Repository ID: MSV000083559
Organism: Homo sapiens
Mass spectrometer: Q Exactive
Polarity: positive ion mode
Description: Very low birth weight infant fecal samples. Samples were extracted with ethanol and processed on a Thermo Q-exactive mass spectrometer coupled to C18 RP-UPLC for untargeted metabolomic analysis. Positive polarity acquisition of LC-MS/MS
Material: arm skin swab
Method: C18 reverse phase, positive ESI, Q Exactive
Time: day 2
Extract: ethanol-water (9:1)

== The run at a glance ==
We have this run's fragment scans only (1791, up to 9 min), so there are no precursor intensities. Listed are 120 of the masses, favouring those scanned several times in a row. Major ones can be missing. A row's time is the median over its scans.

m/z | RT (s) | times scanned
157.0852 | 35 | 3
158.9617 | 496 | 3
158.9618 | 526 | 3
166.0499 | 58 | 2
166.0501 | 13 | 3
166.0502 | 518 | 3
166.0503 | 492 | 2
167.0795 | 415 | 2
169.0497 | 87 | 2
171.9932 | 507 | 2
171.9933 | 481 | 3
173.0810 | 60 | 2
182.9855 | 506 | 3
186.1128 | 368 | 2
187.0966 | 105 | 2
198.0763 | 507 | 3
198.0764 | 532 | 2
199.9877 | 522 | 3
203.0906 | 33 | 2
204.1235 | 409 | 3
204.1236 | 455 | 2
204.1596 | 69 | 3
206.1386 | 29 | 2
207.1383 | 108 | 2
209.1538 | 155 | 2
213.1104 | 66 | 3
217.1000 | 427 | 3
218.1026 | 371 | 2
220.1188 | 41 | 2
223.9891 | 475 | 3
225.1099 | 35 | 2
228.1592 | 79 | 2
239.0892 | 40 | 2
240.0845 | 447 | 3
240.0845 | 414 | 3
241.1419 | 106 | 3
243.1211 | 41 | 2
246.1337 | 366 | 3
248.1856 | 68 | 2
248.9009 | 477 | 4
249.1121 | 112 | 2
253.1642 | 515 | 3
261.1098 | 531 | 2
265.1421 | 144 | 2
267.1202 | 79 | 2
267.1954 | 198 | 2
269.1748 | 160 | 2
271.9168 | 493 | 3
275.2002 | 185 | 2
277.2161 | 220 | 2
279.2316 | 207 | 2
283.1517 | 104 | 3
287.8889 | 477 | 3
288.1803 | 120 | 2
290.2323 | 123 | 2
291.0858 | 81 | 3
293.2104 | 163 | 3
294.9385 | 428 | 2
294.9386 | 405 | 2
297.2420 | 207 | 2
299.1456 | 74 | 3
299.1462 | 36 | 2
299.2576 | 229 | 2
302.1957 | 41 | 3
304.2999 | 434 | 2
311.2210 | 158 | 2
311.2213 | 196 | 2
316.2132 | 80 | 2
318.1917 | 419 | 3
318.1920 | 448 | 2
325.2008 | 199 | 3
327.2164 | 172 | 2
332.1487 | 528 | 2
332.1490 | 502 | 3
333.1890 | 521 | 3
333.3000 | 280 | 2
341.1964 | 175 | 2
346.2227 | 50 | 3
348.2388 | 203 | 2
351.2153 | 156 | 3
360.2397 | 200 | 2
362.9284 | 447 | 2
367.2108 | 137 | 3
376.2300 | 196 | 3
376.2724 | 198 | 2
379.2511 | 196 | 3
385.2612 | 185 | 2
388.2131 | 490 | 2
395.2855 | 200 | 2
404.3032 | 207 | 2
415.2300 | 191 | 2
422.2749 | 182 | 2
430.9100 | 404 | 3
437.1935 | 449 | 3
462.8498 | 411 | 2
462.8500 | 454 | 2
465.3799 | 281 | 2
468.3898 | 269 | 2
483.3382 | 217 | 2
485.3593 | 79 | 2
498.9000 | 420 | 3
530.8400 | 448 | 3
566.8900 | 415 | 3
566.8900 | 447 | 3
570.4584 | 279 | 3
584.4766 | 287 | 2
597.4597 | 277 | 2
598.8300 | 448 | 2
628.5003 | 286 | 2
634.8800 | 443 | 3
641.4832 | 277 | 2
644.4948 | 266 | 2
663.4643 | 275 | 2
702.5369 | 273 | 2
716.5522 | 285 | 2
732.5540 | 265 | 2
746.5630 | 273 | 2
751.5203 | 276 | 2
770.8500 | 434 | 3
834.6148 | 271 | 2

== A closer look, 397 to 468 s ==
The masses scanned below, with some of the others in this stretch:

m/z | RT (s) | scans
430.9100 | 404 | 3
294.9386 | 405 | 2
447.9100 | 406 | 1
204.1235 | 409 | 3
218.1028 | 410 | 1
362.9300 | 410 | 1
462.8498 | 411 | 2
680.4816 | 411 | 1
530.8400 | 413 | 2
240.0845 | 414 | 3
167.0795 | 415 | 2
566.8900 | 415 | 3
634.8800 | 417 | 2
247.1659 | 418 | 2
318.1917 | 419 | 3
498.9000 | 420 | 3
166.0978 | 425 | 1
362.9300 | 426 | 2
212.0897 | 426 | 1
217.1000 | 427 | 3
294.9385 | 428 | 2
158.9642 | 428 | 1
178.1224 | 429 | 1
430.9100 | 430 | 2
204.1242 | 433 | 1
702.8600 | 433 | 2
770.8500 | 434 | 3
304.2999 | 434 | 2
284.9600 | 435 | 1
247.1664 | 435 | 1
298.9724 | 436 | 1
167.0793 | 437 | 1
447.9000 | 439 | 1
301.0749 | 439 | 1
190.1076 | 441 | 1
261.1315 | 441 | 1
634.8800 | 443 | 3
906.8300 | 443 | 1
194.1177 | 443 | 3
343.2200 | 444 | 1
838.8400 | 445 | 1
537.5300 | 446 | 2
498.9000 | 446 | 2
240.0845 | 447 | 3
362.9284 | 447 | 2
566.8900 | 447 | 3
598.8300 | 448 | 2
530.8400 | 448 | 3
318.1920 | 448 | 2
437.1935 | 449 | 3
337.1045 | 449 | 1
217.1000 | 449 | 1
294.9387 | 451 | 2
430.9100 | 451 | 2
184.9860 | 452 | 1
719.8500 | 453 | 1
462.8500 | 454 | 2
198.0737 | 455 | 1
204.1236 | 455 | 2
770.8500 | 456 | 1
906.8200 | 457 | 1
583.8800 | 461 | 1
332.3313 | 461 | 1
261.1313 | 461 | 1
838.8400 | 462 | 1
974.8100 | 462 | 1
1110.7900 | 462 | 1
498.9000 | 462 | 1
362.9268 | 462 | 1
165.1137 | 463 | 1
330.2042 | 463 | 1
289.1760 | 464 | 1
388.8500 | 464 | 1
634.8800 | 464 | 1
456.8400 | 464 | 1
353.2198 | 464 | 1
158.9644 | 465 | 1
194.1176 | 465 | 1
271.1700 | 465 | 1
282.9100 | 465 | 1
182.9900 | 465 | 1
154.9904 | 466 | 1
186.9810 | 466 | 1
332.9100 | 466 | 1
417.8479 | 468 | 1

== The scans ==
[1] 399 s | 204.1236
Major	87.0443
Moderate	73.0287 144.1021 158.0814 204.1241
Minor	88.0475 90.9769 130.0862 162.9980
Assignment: Ion formula probably C9H18NO4+. Confidence 0.74.
Fragment ions: 204.1241: C9H18NO4+ (precursor); 158.0814: C7H12NO3+ (C2H6O lost); 144.1021: C7H14NO2+ (C2H4O2 lost); 130.0862: C6H12NO2+ (C3H6O2 lost); 87.0443: C4H7O2+; 73.0287: C3H5O2+

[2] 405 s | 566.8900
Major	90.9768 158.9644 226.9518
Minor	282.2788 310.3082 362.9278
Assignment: Reads as salt cluster ion. Confidence 0.80.

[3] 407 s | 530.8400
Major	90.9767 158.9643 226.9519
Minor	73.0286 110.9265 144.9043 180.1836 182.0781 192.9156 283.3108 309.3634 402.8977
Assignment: Likely salt cluster ion: C5H9O12Cl2Na7K+. Confidence 0.85.

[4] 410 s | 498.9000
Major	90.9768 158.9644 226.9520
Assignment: Reads as salt cluster ion. Confidence 0.96.

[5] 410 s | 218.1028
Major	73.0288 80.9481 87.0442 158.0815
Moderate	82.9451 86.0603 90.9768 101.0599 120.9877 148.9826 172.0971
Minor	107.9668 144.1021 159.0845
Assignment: C9H16NO5+; most likely C9H15NO5 as [M+H]+. No structure assigned. Confidence 0.82.
Fragment ions: 172.0971: C8H14NO3+ (CH2O2 lost); 158.0815: C7H12NO3+ (C2H4O2 lost); 144.1021: C7H14NO2+ (C2H2O3 lost); 101.0599: C5H9O2+; 87.0442: C4H7O2+; 86.0603: C4H8NO+; 73.0288: C3H5O2+
Structure candidates for C9H15NO5 [M+H]+, most likely first: 2-[2-acetyloxyethyl(formyl)amino]ethyl acetate, CC(=O)OCCN(C=O)CCOC(C)=O, p=0.11; other, p=0.89

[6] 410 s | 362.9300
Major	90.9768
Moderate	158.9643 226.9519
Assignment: Reads as salt cluster ion. Confidence 0.97.

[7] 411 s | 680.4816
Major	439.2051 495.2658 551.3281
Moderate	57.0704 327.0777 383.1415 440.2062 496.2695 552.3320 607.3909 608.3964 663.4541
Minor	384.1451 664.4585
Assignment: Likely Tris(2,4-di-tert-butylphenyl)phosphate, CC(C)(C)c1ccc(OP(=O)(Oc2ccc(C(C)(C)C)cc2C(C)(C)C)Oc2ccc(C(C)(C)C)cc2C(C)(C)C)c(C(C)(C)C)c1 (C42H63O4P, [M+NH4]+). Confidence 0.86. Class: Organic phosphoric acids and derivatives.
Fragment ions: 663.4541: C42H64O4P+ (NH3 lost); 607.3909: C38H56O4P+ (C4H11N lost); 551.3281: C34H48O4P+; 495.2658: C30H40O4P+; 439.2051: C26H32O4P+; 383.1415: C22H24O4P+; 327.0777: C18H16O4P+; 57.0704: C4H9+ from *C(C)(C)C
Structure candidates for C42H63O4P [M+NH4]+, most likely first: Tris(2,4-di-tert-butylphenyl)phosphate, CC(C)(C)c1ccc(OP(=O)(Oc2ccc(C(C)(C)C)cc2C(C)(C)C)Oc2ccc(C(C)(C)C)cc2C(C)(C)C)c(C(C)(C)C)c1, p=0.86; other, p=0.14

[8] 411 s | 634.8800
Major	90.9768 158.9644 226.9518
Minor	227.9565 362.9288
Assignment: Reads as salt cluster ion. Confidence 0.80.

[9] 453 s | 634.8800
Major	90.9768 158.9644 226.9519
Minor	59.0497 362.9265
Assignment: Reads as salt cluster ion. Confidence 0.80.

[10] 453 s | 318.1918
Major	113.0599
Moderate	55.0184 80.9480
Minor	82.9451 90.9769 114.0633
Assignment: C15H28NO6+; most likely C15H24O6 as [M+NH4]+. No structure assigned. Confidence 0.98.
Fragment ions: 113.0599: C6H9O2+; 55.0184: C3H3O+
Structure candidates for C15H24O6 [M+NH4]+, most likely first: 2-[2-(2-prop-2-enoyloxypropoxy)propoxy]propyl prop-2-enoate, C=CC(=O)OCC(C)OCC(C)OCC(C)OC(=O)C=C, p=0.40; C=CC(=O)OCC(C)OCC(C)OC(C)COC(=O)C=C, p=0.13; C=CC(=O)OC(C)COCC(C)OCC(C)OC(=O)C=C, p=0.08; C=CC(=O)OCC(C)OC(C)COCC(C)OC(=O)C=C, p=0.03; 3-[3-(3-prop-2-enoyloxypropoxy)propoxy]propyl prop-2-enoate, C=CC(=O)OCCCOCCCOCCCOC(=O)C=C, p=0.03; other, p=0.33

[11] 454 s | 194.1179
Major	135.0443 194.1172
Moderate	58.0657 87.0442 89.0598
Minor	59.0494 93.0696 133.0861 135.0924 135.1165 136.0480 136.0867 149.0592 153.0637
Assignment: Composition C11H16NO2+; not identified further. Confidence 1.00.
Fragment ions: 194.1172: C11H16NO2+ (precursor); 149.0592: C9H9O2+ (C2H7N lost); 135.1165: C10H15+ (CHNO2 lost); 135.0443: C8H7O2+ (C3H9N lost); 93.0696: C7H9+; 87.0442: C4H7O2+; 59.0494: C3H7O+; 58.0657: C3H8N+
Structure candidates for C11H16NO2 [M]+, most likely first: (4-carboxyphenyl)methyl-trimethylazanium, C[N+](C)(C)Cc1ccc(C(=O)O)cc1, p=0.15; other, p=0.85

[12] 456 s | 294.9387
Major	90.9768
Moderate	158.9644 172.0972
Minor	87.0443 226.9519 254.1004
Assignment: Reads as salt cluster ion. Confidence 0.80.

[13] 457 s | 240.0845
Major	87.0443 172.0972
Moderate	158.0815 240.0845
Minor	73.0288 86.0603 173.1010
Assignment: Composition C9H15NNaO5+; not identified further. This ion alone may not settle the call. Confidence 0.96.
Fragment ions: 240.0845: C9H15NNaO5+ (precursor); 172.0972: C8H14NO3+ (CHNaO2 lost); 158.0815: C7H12NO3+ (C2H3NaO2 lost); 87.0443: C4H7O2+; 86.0603: C4H8NO+

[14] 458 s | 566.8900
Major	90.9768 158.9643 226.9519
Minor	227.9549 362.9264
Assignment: Reads as salt cluster ion. Confidence 0.80.

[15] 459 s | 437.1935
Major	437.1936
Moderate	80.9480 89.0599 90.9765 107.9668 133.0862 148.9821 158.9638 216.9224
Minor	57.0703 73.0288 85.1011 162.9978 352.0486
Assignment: Ion formula probably C24H30NaO6+. This scan alone may not settle the call.

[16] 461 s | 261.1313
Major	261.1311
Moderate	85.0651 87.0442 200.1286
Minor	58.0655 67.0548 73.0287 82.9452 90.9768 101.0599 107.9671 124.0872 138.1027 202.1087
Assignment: Likely pentaethylene glycol, OCCOCCOCCOCCOCCO (C10H22O6, [M+Na]+). This ion alone may not settle the call. Confidence 0.82.
Fragment ions: 261.1311: C10H22NaO6+ (precursor); 101.0599: C5H9O2+; 87.0442: C4H7O2+; 85.0651: C5H9O+; 73.0287: C3H5O2+; 67.0548: C5H7+

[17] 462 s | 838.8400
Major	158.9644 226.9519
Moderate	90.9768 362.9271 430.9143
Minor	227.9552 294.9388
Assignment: Reads as salt cluster ion. This scan alone may not settle the call. Confidence 0.80.

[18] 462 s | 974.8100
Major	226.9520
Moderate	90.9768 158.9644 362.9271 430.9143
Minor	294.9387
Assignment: Reads as salt cluster ion. Confidence 0.88.

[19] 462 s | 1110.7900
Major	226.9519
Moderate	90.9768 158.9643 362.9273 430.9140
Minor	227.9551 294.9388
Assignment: Reads as salt cluster ion. Confidence 0.89.

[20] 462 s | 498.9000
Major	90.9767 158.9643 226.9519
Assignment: Reads as salt cluster ion. Confidence 0.96.

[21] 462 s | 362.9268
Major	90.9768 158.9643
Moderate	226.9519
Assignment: Reads as salt cluster ion. Confidence 0.94.

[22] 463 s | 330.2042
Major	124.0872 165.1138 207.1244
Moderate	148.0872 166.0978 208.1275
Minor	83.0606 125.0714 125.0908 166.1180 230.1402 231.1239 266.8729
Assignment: Small ions: 166.0978 C8H12N3O+, 165.1138 C8H13N4+, 125.0714 C6H9N2O+, 124.0872 C6H10N3+, 83.0606 C4H7N2+.

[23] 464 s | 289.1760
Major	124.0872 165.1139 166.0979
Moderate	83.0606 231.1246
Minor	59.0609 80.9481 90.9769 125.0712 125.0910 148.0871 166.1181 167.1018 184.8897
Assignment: Small ions: 166.0979 C8H12N3O+, 165.1139 C8H13N4+, 148.0871 C8H10N3+, 125.0712 C6H9N2O+, 124.0872 C6H10N3+, 83.0606 C4H7N2+, 59.0609 C2H7N2+.

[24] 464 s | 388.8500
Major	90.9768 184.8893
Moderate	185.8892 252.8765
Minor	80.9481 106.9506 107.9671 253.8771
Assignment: Reads as inorganic or metal-containing ion. Confidence 0.80.

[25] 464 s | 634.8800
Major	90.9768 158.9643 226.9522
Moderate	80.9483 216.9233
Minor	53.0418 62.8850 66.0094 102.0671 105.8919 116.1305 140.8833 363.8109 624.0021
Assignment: Reads as salt cluster ion. Confidence 0.80.

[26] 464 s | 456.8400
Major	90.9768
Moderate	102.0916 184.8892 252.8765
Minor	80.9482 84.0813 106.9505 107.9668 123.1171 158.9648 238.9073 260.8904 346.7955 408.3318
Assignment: Reads as inorganic or metal-containing ion. Confidence 0.80.

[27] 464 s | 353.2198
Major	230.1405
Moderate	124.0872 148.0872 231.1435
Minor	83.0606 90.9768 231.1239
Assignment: Likely magnesium adduct ion: MgC13H35N3O4S+. This scan alone may not settle the call. Confidence 0.69.

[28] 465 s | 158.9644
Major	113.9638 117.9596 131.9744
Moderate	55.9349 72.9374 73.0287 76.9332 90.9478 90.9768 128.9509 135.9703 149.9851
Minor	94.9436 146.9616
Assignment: Reads as salt cluster ion. Confidence 0.80.

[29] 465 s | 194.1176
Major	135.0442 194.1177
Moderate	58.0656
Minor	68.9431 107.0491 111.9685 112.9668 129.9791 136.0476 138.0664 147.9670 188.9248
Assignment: C11H16NO2+; most likely C11H15NO2 as [M+H]+. No structure assigned. This scan alone may not settle the call. Confidence 0.82.
Fragment ions: 194.1177: C11H16NO2+ (precursor); 135.0442: C8H7O2+ (C3H9N lost); 107.0491: C7H7O+ (C4H9NO lost); 58.0656: C3H8N+

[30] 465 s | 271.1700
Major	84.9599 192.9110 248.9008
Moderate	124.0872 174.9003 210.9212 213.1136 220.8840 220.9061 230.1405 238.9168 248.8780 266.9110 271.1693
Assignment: Ion formula probably C18H23O2+. The call may need more than this one scan. Some main peaks are unassigned, so the spectrum may be mixed.

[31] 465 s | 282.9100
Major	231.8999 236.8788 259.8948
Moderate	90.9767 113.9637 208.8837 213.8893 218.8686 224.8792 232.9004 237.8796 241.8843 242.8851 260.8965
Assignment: Reads as inorganic or metal-containing ion. Confidence 0.80.

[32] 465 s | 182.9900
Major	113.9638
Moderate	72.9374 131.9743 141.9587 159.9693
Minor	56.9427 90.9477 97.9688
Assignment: Reads as inorganic or metal-containing ion. Confidence 0.80.

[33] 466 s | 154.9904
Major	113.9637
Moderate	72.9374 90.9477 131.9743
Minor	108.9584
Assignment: Reads as inorganic or metal-containing ion. Confidence 0.80.

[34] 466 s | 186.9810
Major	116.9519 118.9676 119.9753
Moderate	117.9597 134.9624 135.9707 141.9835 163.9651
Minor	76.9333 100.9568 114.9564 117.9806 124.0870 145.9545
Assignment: Reads as inorganic or metal-containing ion. Confidence 0.80.

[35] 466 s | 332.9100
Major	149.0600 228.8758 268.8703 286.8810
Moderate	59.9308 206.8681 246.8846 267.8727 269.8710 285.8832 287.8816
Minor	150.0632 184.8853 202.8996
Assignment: Reads as inorganic or metal-containing ion. Confidence 0.80.

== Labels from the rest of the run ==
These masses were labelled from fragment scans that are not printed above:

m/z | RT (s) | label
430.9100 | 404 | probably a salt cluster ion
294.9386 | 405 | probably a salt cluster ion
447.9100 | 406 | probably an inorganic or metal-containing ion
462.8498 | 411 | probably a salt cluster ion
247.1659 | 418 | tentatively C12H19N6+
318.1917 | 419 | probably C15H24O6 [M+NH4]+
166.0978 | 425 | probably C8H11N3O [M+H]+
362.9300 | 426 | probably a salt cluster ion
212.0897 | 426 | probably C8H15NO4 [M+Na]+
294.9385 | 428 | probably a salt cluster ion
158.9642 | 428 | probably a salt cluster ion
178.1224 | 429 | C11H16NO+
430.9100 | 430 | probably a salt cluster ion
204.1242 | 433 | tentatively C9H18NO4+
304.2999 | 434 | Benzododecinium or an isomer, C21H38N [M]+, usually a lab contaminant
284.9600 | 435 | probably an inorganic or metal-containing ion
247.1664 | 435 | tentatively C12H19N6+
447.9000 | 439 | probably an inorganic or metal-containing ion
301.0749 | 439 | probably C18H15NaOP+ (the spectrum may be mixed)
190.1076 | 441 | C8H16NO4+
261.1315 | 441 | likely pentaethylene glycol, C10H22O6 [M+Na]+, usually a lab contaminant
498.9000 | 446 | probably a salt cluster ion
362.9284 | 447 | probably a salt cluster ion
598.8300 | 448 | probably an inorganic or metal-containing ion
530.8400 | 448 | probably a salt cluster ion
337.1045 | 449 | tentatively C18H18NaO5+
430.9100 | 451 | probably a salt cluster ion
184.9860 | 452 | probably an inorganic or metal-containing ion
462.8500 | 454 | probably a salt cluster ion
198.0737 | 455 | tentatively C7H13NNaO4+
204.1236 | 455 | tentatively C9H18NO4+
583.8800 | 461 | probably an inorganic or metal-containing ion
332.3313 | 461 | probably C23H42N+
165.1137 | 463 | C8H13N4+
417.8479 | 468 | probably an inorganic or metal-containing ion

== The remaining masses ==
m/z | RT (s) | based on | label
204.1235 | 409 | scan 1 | tentatively C9H18NO4+
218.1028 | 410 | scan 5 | probably C9H15NO5 [M+H]+
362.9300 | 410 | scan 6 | probably a salt cluster ion
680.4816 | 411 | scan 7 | likely Tris(2,4-di-tert-butylphenyl)phosphate, C42H63O4P [M+NH4]+, usually a lab contaminant
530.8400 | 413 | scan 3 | probably a salt cluster ion
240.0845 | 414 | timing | probably [M+Na]+ of the molecule that gives 218.1028 (C9H15NO5)
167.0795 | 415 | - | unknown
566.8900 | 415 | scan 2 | probably a salt cluster ion
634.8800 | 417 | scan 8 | probably a salt cluster ion
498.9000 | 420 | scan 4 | probably a salt cluster ion
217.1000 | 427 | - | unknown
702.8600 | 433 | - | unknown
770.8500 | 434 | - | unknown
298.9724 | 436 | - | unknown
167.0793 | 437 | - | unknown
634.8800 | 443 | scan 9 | probably a salt cluster ion
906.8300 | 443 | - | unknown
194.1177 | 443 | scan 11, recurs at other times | C11H16NO2+ (perhaps background, or a peak's tail)
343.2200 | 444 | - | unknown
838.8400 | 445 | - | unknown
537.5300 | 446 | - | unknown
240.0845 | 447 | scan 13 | probably C9H15NNaO5+
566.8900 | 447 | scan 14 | probably a salt cluster ion
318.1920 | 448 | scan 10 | probably C15H24O6 [M+NH4]+
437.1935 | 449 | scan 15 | tentatively C24H30NaO6+
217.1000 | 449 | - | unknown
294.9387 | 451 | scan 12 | probably a salt cluster ion
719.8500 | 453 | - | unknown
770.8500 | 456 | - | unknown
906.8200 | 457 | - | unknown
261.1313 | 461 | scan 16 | likely pentaethylene glycol, C10H22O6 [M+Na]+, usually a lab contaminant
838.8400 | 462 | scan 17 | probably a salt cluster ion
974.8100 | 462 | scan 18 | probably a salt cluster ion
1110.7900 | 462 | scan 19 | probably a salt cluster ion
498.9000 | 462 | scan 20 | probably a salt cluster ion
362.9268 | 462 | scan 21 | probably a salt cluster ion
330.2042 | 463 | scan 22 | unknown
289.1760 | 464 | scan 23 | unknown
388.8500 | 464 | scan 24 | probably an inorganic or metal-containing ion
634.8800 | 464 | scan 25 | probably a salt cluster ion
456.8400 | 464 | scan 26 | probably an inorganic or metal-containing ion
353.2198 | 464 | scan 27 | probably a magnesium adduct ion
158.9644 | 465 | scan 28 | probably a salt cluster ion
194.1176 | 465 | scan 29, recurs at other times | probably C11H15NO2 [M+H]+ (perhaps background, or a peak's tail)
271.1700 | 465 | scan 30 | tentatively C18H23O2+ (the spectrum may be mixed)
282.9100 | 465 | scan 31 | probably an inorganic or metal-containing ion
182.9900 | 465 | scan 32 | probably an inorganic or metal-containing ion
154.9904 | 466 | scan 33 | probably an inorganic or metal-containing ion
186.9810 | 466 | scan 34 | probably an inorganic or metal-containing ion
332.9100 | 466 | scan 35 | probably an inorganic or metal-containing ion

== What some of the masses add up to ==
- At 410 s, 2 masses probably come from one molecule, C9H15NO5: 218.1028 [M+H]+ and 240.0845 [M+Na]+.